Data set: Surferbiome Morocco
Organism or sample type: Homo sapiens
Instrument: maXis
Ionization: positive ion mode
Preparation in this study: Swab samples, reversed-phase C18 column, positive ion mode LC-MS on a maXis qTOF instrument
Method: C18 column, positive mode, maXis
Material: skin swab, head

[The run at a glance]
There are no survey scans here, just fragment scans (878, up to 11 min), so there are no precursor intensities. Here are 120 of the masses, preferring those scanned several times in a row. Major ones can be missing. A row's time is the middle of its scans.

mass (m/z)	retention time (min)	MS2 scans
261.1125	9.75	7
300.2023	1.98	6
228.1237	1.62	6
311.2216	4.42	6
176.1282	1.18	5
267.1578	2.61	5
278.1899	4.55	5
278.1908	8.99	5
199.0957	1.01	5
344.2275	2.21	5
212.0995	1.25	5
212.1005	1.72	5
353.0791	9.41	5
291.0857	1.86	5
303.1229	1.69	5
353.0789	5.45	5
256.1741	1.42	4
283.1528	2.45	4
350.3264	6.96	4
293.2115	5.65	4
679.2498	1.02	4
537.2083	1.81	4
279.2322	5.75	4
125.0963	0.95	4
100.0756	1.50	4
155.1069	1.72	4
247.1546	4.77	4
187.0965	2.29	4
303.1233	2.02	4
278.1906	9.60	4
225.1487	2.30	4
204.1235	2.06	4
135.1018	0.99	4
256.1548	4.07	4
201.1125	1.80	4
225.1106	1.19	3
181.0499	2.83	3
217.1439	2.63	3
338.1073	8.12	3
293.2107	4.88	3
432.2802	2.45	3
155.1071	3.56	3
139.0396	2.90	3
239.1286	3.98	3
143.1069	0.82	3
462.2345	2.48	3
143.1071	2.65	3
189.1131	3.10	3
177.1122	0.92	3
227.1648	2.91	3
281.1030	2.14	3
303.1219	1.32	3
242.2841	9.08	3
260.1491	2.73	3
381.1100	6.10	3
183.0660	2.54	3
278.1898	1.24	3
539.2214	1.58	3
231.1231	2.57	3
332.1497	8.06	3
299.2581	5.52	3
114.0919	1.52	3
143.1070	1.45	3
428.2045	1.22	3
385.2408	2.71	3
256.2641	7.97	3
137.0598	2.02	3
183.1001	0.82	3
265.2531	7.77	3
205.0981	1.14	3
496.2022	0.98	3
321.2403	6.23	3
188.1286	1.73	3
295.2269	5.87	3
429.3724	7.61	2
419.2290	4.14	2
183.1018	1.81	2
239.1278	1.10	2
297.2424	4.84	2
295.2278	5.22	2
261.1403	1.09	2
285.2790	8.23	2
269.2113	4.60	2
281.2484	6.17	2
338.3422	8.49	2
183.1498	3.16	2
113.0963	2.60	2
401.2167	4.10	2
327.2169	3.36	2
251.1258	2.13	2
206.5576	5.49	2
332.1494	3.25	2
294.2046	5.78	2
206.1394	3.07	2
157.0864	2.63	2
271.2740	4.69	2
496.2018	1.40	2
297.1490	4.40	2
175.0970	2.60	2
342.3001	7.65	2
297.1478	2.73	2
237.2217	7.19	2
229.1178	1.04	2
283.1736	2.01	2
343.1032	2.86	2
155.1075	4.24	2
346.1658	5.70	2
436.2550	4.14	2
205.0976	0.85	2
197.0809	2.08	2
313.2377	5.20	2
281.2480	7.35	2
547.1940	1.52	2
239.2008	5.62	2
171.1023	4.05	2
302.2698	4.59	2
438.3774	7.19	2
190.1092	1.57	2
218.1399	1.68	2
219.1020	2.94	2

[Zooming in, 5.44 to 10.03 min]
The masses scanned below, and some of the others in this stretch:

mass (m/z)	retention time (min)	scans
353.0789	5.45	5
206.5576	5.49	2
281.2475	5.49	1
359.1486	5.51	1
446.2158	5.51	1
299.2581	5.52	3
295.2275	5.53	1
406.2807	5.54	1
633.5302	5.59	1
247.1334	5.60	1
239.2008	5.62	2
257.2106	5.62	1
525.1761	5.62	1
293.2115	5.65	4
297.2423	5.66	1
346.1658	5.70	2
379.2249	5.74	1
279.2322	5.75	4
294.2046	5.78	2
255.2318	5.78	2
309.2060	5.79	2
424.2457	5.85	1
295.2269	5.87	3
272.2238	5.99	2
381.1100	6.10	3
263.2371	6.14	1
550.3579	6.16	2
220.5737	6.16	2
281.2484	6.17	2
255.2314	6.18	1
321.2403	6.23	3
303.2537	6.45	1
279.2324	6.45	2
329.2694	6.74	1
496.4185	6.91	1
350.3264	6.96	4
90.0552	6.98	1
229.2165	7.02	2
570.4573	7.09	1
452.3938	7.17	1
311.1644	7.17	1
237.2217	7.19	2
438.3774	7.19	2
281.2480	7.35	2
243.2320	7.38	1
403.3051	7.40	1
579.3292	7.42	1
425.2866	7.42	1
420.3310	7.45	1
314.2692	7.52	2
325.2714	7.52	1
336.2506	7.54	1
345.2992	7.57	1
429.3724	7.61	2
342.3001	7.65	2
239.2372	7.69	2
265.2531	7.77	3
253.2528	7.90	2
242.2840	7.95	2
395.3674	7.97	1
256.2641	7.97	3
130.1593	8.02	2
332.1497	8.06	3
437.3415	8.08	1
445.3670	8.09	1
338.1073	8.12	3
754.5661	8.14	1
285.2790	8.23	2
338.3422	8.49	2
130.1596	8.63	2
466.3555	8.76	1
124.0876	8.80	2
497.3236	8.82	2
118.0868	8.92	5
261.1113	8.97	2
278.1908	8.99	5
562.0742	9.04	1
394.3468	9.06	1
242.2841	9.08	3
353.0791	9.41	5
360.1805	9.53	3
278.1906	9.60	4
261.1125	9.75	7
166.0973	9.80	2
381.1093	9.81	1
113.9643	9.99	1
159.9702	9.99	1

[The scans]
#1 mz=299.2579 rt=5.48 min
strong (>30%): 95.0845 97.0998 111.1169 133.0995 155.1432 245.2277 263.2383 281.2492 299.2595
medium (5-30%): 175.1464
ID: Ion formula probably C18H35O3+.

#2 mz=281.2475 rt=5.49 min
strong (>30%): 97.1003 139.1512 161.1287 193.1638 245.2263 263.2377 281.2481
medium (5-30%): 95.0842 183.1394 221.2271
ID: Ion formula probably C18H33O2+.

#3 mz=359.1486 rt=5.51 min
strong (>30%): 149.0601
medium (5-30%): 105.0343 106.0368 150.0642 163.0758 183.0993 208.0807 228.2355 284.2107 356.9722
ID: Ion formula probably C18H24NaO6+.
Fragment ions:
105.0343 C7H5O+
183.0993 C8H16NaO3+

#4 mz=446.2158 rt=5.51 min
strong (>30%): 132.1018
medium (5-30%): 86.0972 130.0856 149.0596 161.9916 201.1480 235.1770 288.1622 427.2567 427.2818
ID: Small ions: 86.0972 C5H12N+.

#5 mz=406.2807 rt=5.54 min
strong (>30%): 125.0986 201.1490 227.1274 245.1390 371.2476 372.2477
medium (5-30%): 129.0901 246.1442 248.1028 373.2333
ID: Ion formula probably C20H40NO7+. This ion alone may not settle the call.

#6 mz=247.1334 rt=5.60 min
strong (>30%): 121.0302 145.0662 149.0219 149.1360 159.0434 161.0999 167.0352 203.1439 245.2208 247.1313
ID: Losses from the precursor: CO2 to 203.1439.

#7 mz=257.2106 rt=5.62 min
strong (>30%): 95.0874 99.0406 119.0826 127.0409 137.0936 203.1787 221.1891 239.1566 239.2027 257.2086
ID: The ion is C15H29O3+. This scan alone may not settle the call. Much of the strong signal is not assigned to this ion.

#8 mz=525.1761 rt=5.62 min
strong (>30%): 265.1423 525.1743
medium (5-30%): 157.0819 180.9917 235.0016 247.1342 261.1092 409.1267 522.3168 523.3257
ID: Ion C26H30NaO10+, likely [M+Na]+ of C26H30O10; structure open. This ion alone may not settle the call.
Fragment ions:
261.1092 C13H18NaO4+
265.1423 C13H22NaO4+
409.1267 C21H22NaO7+
525.1743 C26H30NaO10+ precursor

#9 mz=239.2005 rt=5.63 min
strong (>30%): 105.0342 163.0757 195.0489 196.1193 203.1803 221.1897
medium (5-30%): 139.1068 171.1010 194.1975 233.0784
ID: The ion is C15H27O2+. This scan alone may not settle the call. Much of the strong signal is not assigned to this ion.

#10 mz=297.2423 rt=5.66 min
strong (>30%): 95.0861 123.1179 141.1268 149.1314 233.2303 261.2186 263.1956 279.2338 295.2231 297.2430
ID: Ion formula probably C18H33O3+.

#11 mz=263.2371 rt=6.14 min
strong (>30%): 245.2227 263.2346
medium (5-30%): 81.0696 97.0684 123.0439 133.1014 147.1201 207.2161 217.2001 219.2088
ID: Not annotated.

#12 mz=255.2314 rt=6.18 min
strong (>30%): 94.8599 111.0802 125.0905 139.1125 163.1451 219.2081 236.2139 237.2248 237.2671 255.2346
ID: Ion formula probably C16H31O2+. Much of the strong signal is not assigned to this ion.

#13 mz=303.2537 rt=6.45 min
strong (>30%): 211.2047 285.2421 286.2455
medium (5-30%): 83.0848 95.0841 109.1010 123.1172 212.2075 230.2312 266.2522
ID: Ion formula probably C17H35O4+.

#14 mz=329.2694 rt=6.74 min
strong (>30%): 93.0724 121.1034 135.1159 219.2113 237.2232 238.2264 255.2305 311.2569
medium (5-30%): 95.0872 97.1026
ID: Probably MG 16:1, C19H36O4, as [M+H]+.

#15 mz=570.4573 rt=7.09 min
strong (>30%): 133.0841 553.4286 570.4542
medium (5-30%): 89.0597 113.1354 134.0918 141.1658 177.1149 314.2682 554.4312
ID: Losses from the precursor: NH3 to 553.4286. Small ions: 141.1658 C10H21+, 89.0597 C4H9O2+.

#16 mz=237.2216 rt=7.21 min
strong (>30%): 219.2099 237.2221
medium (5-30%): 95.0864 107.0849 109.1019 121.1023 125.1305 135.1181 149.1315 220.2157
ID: Ion formula probably C16H29O+.

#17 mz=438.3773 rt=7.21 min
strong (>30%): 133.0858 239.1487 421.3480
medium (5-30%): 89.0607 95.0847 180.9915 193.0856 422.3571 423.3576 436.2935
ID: Small ions: 89.0607 C4H9O2+.

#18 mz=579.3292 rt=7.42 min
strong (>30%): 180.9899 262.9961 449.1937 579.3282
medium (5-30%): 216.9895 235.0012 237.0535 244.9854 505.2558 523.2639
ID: Ion formula probably C28H52O10P+.
Fragment ions:
180.9899 C4H6O6P+
216.9895 C7H6O6P+
235.0012 C7H8O7P+
237.0535 C8H14O6P+
244.9854 C8H6O7P+
262.9961 C8H8O8P+
449.1937 C20H34O9P+
505.2558 C24H42O9P+
579.3282 C28H52O10P+ precursor

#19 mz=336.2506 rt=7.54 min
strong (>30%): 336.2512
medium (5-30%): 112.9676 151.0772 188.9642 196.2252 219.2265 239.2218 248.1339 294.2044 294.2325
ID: The ion is C18H35NNaO3+. This ion alone may not settle the call.

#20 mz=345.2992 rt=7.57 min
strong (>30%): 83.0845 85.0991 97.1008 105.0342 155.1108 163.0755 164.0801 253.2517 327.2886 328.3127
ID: Ion formula probably C20H41O4+. This scan alone may not settle the call. Much of the strong signal is not assigned to this ion.

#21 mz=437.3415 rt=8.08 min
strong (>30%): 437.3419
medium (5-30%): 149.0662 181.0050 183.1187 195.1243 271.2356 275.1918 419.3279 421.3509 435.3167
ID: Ion formula probably C30H45O2+. The call may need more than this one scan.

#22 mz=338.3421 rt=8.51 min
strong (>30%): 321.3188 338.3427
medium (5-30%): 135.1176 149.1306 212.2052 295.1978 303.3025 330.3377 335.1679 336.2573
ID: The ion is C22H44NO+. This scan alone may not settle the call.

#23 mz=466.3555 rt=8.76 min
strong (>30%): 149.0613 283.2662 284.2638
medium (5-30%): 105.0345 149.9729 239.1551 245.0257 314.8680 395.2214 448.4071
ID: Ion formula probably C27H48NO5+.

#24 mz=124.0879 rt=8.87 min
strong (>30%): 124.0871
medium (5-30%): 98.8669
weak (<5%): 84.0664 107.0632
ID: Ion formula probably C6H10N3+.

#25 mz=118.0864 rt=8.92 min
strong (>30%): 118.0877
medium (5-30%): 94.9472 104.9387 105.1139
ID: Ion formula probably C5H12NO2+.

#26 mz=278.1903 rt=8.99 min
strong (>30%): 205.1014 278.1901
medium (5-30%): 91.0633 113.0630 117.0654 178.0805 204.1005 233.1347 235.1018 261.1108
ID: Ion formula probably C20H24N+.

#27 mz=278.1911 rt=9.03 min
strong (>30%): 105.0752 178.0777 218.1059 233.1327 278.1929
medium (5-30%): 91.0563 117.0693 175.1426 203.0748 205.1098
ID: The ion is C20H24N+.

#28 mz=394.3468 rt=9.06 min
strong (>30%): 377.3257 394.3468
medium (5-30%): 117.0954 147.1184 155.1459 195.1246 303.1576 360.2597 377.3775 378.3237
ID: Small ions: 155.1459 C10H19O+, 147.1184 C11H15+.

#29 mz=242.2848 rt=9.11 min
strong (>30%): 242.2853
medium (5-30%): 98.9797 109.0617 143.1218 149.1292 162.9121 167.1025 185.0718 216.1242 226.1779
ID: Ion formula probably C16H36N+. This scan alone may not settle the call.

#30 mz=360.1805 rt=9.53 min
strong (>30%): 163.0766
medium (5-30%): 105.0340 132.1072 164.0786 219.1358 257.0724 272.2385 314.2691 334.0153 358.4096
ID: The ion is C20H26NO5+. This scan alone may not settle the call.
Fragment ions:
105.0340 C7H5O+
163.0766 C10H11O2+

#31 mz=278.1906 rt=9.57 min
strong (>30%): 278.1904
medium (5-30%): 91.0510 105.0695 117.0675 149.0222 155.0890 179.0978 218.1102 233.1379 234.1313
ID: The ion is C20H24N+.

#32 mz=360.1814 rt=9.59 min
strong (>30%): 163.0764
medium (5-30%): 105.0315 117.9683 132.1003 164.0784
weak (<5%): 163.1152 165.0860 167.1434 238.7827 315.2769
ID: Ion formula probably C20H26NO5+. Class: Benzene and substituted derivatives.
Fragment ions:
163.0764 C10H11O2+
167.1434 C11H19O+

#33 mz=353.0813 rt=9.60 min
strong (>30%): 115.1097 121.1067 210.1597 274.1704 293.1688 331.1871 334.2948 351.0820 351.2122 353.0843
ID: Unknown.

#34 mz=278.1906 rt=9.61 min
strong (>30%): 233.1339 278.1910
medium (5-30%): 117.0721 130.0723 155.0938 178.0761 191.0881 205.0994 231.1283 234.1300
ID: Ion formula probably C20H24N+.

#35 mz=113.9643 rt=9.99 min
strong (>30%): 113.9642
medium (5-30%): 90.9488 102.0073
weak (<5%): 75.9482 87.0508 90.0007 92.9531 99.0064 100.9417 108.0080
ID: Likely inorganic or metal-containing ion. This scan alone may not settle the call.

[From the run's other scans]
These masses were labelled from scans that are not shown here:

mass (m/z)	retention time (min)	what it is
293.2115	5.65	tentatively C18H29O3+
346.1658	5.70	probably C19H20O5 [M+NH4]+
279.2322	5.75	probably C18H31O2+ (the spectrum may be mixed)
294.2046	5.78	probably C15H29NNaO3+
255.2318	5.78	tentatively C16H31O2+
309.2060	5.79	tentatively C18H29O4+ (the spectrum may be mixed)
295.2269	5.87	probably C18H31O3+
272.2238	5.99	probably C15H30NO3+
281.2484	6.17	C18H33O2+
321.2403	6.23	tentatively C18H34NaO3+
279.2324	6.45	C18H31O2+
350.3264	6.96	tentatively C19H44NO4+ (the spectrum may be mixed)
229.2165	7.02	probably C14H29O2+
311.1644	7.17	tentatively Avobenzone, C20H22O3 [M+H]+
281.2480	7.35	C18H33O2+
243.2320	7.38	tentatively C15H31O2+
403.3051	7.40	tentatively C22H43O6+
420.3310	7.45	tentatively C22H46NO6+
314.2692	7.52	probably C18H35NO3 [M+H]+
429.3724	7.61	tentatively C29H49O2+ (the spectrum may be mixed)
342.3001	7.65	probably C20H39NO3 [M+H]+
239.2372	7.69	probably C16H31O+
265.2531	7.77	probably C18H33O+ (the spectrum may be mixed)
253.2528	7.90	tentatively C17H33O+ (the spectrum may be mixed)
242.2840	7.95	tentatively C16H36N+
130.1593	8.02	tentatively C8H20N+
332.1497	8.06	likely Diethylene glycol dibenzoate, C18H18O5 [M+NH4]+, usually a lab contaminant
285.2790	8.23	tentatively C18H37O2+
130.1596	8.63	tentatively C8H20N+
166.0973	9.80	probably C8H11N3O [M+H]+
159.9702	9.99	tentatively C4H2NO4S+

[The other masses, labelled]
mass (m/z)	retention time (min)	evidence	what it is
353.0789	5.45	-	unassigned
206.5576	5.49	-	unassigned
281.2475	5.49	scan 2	tentatively C18H33O2+
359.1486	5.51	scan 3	tentatively C18H24NaO6+
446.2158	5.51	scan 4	unassigned
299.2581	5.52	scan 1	tentatively C18H35O3+
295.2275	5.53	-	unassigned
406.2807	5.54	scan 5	tentatively C20H40NO7+
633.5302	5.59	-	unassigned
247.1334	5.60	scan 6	unassigned
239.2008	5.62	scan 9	probably C15H27O2+ (the spectrum may be mixed)
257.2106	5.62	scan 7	probably C15H29O3+ (the spectrum may be mixed)
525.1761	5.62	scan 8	probably C26H30O10 [M+Na]+
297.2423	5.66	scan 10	tentatively C18H33O3+
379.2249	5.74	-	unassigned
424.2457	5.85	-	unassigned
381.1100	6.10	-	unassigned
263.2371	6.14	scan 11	unassigned
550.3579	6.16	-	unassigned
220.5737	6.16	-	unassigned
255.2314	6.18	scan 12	tentatively C16H31O2+ (the spectrum may be mixed)
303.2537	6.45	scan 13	tentatively C17H35O4+
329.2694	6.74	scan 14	likely MG 16:1, C19H36O4 [M+H]+
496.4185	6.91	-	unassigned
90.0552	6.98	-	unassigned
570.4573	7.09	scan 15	unassigned
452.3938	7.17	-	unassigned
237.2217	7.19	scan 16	tentatively C16H29O+
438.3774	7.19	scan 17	unassigned
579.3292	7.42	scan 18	tentatively C28H52O10P+
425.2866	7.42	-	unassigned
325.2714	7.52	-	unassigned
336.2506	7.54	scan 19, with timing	probably [M+Na]+ of the molecule that gives 314.2692 (C18H35NO3)
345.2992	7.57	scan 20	tentatively C20H41O4+ (the spectrum may be mixed)
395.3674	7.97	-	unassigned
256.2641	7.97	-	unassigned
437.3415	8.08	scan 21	tentatively C30H45O2+
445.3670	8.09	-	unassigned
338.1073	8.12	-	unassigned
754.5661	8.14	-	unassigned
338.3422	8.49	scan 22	probably C22H44NO+
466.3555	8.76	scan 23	tentatively C27H48NO5+
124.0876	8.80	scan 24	tentatively C6H10N3+
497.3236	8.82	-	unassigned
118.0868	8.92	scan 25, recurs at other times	tentatively C5H12NO2+ (perhaps background, or a peak's tail)
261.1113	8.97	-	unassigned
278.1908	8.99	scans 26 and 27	tentatively C20H24N+
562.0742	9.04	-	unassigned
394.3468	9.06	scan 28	unassigned
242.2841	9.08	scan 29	tentatively C16H36N+
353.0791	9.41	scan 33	unassigned
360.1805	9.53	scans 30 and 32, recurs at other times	probably C20H26NO5+ (perhaps background, or a peak's tail)
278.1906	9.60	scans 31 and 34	probably C20H24N+
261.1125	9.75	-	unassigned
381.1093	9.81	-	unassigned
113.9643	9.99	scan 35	probably an inorganic or metal-containing ion

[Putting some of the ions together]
- At 7.52 min, 2 masses probably come from one molecule, C18H35NO3: 314.2692 [M+H]+ and 336.2506 [M+Na]+.